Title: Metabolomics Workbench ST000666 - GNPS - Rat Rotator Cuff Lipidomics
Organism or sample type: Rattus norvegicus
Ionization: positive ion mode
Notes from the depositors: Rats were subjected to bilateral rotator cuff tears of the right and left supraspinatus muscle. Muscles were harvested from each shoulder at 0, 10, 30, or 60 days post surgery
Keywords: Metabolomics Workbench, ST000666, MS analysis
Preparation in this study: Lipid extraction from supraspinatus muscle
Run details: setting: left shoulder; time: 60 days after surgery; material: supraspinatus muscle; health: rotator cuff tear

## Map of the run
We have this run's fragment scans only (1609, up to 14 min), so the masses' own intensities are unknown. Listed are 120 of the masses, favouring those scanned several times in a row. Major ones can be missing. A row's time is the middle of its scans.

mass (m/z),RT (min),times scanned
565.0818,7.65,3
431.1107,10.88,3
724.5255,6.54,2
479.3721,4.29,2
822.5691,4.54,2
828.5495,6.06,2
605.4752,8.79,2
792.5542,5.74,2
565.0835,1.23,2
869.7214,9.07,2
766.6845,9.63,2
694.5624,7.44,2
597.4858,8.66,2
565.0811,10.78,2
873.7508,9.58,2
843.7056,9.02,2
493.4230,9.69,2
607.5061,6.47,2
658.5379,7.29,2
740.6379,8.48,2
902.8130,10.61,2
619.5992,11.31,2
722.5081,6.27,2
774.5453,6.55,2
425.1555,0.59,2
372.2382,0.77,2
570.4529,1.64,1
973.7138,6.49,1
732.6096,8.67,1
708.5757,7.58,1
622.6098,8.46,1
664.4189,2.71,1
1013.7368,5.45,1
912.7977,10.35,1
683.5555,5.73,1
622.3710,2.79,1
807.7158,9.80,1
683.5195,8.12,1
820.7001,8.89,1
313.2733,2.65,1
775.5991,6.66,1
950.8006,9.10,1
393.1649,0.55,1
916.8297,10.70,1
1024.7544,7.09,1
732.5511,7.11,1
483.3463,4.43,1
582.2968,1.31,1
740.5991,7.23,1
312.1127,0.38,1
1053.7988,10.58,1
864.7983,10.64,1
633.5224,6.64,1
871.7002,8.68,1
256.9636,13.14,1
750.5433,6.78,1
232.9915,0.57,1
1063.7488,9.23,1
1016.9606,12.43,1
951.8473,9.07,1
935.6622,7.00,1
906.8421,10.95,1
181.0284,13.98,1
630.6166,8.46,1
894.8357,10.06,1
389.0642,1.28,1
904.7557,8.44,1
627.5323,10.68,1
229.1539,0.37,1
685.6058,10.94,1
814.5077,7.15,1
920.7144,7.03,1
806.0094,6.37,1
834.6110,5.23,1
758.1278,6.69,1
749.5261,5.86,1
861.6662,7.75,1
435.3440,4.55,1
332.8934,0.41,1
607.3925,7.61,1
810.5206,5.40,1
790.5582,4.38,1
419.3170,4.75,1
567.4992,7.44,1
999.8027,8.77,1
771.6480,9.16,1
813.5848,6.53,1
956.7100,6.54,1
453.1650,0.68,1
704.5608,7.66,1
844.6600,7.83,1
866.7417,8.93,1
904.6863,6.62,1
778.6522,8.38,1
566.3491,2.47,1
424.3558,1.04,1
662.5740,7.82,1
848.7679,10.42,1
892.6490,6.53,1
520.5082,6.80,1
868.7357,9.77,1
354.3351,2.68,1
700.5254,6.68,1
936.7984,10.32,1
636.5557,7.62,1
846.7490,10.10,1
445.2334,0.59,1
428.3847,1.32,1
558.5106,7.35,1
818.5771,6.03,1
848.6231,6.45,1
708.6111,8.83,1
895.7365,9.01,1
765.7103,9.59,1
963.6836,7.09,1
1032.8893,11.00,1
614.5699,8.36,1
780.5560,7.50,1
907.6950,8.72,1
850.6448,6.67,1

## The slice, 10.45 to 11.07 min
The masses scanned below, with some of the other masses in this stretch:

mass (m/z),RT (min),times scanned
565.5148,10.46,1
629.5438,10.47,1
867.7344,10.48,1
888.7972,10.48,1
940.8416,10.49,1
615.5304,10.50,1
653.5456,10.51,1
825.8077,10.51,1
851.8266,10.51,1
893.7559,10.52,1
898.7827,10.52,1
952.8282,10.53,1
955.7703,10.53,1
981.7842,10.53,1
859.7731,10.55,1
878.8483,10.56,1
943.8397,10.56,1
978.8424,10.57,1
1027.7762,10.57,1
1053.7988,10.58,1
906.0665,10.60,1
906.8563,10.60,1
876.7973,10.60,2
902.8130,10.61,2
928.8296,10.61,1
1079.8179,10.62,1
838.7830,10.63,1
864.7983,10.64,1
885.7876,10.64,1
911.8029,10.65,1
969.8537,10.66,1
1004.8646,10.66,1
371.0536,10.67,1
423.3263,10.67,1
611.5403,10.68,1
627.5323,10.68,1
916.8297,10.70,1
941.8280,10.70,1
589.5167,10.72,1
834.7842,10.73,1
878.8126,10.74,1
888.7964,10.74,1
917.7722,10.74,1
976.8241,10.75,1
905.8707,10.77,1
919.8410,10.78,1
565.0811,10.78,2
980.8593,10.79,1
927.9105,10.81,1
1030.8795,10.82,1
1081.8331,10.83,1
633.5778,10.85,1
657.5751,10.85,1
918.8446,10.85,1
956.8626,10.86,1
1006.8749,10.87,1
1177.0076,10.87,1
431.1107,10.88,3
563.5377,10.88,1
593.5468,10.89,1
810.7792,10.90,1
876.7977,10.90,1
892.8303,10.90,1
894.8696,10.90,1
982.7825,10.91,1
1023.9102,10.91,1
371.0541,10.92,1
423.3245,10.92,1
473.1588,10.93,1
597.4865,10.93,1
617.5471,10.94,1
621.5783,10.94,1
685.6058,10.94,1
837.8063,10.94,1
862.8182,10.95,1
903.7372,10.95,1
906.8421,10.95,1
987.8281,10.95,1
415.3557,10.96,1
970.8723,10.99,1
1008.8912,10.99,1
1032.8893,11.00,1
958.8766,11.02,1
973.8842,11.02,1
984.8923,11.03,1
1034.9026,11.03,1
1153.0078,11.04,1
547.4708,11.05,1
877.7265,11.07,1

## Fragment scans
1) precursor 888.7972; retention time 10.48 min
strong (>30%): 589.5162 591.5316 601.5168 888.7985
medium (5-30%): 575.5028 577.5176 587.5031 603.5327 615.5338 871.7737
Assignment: triacylglycerol; TG 53:3; C56H102O6; [M+NH4]+.

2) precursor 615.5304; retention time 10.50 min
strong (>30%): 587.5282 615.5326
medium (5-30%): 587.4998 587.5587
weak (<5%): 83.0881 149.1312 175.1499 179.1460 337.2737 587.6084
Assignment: Losses from the precursor: C2H4 to 587.4998. Ranked ion formulas (unconfirmed): C35H71N2O6+, score 0.12.

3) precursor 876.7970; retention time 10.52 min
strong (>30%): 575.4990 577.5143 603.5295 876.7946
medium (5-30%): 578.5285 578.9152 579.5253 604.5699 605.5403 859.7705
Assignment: Losses from the precursor: NH3 to 859.7705. Best ion formula, uncertain: C55H106NO6+. This spectrum alone may not be enough to confirm it.

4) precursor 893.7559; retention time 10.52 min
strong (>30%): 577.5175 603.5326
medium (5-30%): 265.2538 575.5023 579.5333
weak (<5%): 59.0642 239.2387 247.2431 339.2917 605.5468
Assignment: Comes out with scan 1, and together they fit one molecule, C56H102O6, as [M+NH4]+ there and [M+Na]+ here. The ion is then C56H102NaO6+.

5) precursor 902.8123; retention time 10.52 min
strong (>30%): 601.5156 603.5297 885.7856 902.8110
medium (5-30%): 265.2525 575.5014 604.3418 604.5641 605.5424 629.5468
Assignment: Losses from the precursor: NH3 to 885.7856. The ion is C57H108NO6+. Confidence 1.00. Likely class: Glycerolipids.

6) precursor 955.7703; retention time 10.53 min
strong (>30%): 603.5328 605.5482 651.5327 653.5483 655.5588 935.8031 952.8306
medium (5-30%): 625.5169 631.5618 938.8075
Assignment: Best ion formula, uncertain: C61H104NaO6+. Confidence 0.75.

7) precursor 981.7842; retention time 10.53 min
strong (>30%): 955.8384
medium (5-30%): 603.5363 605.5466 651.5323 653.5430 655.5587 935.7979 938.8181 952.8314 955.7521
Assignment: Best ion formula, uncertain: C63H106NaO6+. Some main peaks are unassigned, so the spectrum may be mixed.

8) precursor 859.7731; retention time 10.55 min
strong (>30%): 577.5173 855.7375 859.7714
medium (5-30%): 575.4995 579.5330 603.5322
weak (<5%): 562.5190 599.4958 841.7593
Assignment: The ion is C55H103O6+.

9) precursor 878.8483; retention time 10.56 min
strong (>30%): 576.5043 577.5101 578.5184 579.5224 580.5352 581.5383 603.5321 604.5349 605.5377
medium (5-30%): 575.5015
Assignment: Best ion formula, uncertain: C56H112NO5+. A better scan would help confirm this. Some main peaks are unassigned, so the spectrum may be mixed.

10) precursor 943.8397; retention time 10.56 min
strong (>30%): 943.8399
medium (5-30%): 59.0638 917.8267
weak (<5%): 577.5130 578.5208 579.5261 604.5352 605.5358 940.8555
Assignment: Best ion formula, uncertain: C59H111N2O6+. Another ion of the same compound would help confirm this. Confidence 0.77.

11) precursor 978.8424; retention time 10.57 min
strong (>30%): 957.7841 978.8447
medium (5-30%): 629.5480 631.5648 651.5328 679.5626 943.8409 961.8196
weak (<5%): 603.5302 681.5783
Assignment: Losses from the precursor: NH3 to 961.8196. Best ion formula, uncertain: C63H112NO6+. Confidence 0.87. Likely class: Glycerolipids.

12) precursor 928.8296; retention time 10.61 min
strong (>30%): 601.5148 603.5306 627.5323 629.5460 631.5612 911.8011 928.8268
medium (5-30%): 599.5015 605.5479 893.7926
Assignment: Fragment formulas: 911.8011 C59H107O6+, 629.5460 C41H73O4+, 627.5323 C41H71O4+, 605.5479 C39H73O4+, 603.5306 C39H71O4+, 601.5148 C39H69O4+. Lipid: TG 56:4 (C59H106O6, [M+NH4]+).

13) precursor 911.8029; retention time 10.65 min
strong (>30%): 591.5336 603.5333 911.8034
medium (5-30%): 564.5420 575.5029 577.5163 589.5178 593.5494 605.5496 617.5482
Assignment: Elutes with scan 12, and the two masses fit one molecule, C59H106O6, as [M+NH4]+ there and [M+H]+ here. So this ion is probably C59H107O6+.

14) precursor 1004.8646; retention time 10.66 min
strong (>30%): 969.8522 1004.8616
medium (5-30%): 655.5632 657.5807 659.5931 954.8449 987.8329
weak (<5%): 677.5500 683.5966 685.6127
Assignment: Best ion formula, uncertain: C65H114NO6+. Confidence 0.80. Likely class: Glycerolipids.

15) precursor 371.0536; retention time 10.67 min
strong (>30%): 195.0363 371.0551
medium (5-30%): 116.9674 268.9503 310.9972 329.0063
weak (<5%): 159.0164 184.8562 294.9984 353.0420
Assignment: Reads as metal adduct ion. Confidence 0.78.

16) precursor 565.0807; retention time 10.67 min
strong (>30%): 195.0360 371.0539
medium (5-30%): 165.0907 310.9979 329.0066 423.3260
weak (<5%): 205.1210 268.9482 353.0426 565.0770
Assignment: Ranked ion formulas (unconfirmed): C16H27N2O16P2+, score 0.18.

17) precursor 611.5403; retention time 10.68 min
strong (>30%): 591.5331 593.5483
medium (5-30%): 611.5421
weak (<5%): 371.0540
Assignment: Reads as inorganic or metal-containing ion. A better scan would help confirm this. Confidence 0.72.

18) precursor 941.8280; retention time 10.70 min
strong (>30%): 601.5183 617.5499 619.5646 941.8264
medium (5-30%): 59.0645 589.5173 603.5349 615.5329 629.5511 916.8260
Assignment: Best ion formula, uncertain: C60H110NO6+.

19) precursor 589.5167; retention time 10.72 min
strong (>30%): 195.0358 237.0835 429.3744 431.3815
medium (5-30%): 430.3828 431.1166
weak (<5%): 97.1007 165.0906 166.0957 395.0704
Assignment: Best ion formula, uncertain: C38H69O4+.

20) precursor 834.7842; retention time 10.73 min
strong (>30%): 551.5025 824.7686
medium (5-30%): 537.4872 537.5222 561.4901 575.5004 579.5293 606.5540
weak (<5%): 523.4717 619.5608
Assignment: Best ion formula, uncertain: C53H104NO5+.

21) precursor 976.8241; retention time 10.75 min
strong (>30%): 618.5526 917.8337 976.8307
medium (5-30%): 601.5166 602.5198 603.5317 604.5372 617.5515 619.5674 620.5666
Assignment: Best ion formula, uncertain: C63H110NO6+. Confidence 0.74. Likely class: Glycerolipids.

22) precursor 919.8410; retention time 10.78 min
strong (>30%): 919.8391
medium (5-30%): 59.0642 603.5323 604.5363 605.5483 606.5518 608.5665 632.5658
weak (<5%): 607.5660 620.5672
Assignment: Best ion formula, uncertain: C58H112NO6+. The selected precursor is its M+1 isotope peak.

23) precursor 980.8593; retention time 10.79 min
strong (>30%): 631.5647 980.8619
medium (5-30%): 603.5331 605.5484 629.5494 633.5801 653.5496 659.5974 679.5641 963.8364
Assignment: Losses from the precursor: NH3 to 963.8364. Best ion formula, uncertain: C63H112NO6+.

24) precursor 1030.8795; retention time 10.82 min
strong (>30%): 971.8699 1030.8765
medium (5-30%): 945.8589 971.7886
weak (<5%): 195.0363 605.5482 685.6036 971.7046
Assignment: Best ion formula, uncertain: C67H116NO6+. Confidence 0.72.

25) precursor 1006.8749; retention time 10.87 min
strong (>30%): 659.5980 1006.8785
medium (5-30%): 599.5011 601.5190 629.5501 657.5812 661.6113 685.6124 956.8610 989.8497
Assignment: Losses from the precursor: NH3 to 989.8497. The ion is C65H116NO6+. Confidence 0.97. Likely class: Glycerolipids. A better scan would help confirm this.

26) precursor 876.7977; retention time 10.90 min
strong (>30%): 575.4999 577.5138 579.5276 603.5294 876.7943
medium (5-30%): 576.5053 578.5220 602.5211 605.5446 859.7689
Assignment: triacylglycerol; TG 52:2; C55H102O6; [M+NH4]+.

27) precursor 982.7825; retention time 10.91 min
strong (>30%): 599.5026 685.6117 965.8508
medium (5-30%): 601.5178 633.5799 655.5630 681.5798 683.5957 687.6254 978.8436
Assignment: Fragments: 685.6117 C45H81O4+, 683.5957 C45H79O4+, 599.5026 C39H67O4+. Best ion formula, uncertain: C64H104NO6+. Confidence 0.55.

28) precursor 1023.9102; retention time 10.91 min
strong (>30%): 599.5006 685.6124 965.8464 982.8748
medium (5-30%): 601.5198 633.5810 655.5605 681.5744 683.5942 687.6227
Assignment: Best ion formula, uncertain: C65H119N2O6+. Another ion of the same compound would help confirm this. Confidence 0.83.

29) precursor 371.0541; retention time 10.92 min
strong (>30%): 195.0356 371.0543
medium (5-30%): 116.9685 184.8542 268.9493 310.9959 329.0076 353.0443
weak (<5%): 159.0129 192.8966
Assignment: Reads as metal adduct ion. A better scan would help confirm this. Confidence 0.69.

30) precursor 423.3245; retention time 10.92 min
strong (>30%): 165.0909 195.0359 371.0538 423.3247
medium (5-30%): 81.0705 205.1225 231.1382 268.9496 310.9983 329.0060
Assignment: Small ions: 81.0705 C6H9+.

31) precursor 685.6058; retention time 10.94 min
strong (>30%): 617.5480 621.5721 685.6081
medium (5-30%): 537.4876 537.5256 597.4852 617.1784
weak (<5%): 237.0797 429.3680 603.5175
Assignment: Losses from the precursor: C5H8 to 617.5480. Ranked ion formulas (unconfirmed): C40H81N2O6+, score 0.32.

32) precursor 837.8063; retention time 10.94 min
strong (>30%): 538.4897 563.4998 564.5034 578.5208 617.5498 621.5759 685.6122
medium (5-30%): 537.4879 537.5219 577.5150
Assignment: Best ion formula, uncertain: C53H106NO5+. The selected precursor is its M+1 isotope peak.

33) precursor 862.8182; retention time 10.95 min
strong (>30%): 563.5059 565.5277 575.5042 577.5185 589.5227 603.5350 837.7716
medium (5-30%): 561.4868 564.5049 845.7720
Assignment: The ion is C55H108NO5+. A better scan would help confirm this.

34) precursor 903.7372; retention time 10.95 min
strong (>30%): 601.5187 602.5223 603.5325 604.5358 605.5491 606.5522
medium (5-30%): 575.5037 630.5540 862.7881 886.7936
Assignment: Elutes with scan 26, and the two masses fit one molecule, C55H102O6, as [M+NH4]+ there and [M+2Na-H]+ here. Without that clue: Best ion formula, uncertain: C59H99O6+. A better scan would help confirm this.

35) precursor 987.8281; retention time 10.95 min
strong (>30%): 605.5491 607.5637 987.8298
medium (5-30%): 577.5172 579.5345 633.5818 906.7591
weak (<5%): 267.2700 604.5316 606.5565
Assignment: Best ion formula, uncertain: C65H111O6+.

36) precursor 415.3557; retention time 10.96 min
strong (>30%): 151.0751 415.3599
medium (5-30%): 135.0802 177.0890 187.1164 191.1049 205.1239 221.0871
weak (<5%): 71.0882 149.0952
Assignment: Ranked ion formulas (unconfirmed): C28H47O2+, score 0.73. If C28H47O2+: assigned ions: 205.1239 C13H17O2+, 151.0751 C9H11O2+, 135.0802 C9H11O+.

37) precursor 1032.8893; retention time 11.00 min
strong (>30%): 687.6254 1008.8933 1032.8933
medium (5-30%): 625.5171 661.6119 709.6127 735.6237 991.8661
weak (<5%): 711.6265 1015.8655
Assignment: Best ion formula, uncertain: C67H118NO6+.

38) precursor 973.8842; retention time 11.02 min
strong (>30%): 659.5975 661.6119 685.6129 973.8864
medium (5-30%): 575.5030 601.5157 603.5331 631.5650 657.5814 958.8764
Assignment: Best ion formula, uncertain: C61H117N2O6+. Another ion of the same compound would help confirm this. Confidence 0.53.

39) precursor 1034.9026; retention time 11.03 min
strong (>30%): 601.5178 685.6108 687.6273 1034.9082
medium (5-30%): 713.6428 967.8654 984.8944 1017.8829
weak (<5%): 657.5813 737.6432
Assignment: Losses from the precursor: NH3 to 1017.8829. Best ion formula, uncertain: C67H120NO6+.

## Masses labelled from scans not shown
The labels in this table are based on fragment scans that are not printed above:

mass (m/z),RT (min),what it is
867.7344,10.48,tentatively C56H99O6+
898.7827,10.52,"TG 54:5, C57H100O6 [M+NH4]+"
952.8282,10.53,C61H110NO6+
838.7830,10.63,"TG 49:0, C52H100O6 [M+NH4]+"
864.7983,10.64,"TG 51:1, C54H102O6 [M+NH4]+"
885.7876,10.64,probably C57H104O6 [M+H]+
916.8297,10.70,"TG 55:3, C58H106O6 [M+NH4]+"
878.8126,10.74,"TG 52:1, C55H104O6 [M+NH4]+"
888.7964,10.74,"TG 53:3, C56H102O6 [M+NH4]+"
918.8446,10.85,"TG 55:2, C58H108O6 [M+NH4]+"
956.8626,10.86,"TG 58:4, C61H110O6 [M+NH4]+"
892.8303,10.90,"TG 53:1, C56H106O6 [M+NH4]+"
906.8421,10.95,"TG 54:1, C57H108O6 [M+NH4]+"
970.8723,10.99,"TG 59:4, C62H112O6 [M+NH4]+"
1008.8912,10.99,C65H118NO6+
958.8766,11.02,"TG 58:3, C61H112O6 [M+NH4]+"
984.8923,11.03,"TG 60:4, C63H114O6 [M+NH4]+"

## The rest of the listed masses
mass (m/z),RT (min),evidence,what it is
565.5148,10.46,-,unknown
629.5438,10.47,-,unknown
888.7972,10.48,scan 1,"TG 53:3, C56H102O6 [M+NH4]+"
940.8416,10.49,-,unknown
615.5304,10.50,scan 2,unknown
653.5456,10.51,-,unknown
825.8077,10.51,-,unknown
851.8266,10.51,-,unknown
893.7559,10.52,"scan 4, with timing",probably [M+Na]+ of the molecule that gives 888.7972 (TG 53:3)
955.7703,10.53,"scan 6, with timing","tentatively C61H104NaO6+, though it may just be [M+2Na-H]+ of the molecule that gives 928.8296 (TG 56:4)"
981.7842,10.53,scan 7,tentatively C63H106NaO6+ (the spectrum may be mixed)
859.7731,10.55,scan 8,probably C55H103O6+
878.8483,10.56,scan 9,tentatively C56H112NO5+ (the spectrum may be mixed)
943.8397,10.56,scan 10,tentatively C59H111N2O6+
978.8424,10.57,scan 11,tentatively C63H112NO6+
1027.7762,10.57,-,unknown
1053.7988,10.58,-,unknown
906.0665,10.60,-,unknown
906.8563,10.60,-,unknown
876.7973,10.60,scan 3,tentatively C55H106NO6+
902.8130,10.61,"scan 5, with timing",probably [M+NH4]+ of the molecule that gives 885.7876 (C57H104O6)
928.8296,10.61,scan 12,"TG 56:4, C59H106O6 [M+NH4]+"
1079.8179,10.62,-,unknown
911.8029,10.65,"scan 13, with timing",probably [M+H]+ of the molecule that gives 928.8296 (TG 56:4)
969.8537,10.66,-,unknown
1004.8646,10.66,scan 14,tentatively C65H114NO6+
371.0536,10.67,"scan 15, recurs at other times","probably a metal adduct ion (perhaps background, or a peak's tail)"
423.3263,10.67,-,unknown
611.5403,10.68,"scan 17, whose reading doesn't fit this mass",unknown
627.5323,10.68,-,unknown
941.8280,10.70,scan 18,perhaps an isotope peak of C60H110NO6+
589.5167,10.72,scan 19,tentatively C38H69O4+
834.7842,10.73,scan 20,tentatively C53H104NO5+
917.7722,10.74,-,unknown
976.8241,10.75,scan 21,tentatively C63H110NO6+
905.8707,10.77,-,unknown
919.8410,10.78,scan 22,perhaps an isotope peak of C58H112NO6+
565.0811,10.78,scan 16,unknown
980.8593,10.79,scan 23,perhaps an isotope peak of C63H112NO6+
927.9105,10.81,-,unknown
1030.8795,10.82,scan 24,tentatively C67H116NO6+
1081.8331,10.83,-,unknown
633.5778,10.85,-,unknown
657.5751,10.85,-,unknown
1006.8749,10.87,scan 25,probably C65H116NO6+
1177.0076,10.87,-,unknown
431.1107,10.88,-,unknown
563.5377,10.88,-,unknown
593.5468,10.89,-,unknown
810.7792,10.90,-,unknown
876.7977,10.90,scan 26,"TG 52:2, C55H102O6 [M+NH4]+"
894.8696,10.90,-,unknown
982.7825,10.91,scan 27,tentatively C64H104NO6+
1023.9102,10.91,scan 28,tentatively C65H119N2O6+
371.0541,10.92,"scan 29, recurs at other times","probably a metal adduct ion (perhaps background, or a peak's tail)"
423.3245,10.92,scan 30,unknown
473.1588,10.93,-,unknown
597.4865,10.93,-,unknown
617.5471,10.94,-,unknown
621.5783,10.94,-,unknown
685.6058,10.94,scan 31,unknown
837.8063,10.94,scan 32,perhaps an isotope peak of C53H106NO5+
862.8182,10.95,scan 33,probably C55H108NO5+
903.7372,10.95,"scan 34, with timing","tentatively C59H99O6+, though it may just be [M+2Na-H]+ of the molecule that gives 876.7977 (TG 52:2)"
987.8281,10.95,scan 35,tentatively C65H111O6+
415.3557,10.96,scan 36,unknown
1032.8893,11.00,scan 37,tentatively C67H118NO6+
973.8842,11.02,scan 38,tentatively C61H117N2O6+
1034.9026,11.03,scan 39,tentatively C67H120NO6+
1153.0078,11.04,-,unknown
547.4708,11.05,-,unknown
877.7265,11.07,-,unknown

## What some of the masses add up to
- At 10.48 min, 2 masses probably come from one molecule, TG 53:3 (C56H102O6): 888.7972 [M+NH4]+ and 893.7559 [M+Na]+.
- At 10.61 min, 2 masses probably come from one molecule, TG 56:4 (C59H106O6): 928.8296 [M+NH4]+ and 911.8029 [M+H]+.
- At 10.64 min, 2 masses probably come from one molecule, C57H104O6: 885.7876 [M+H]+ and 902.8130 [M+NH4]+.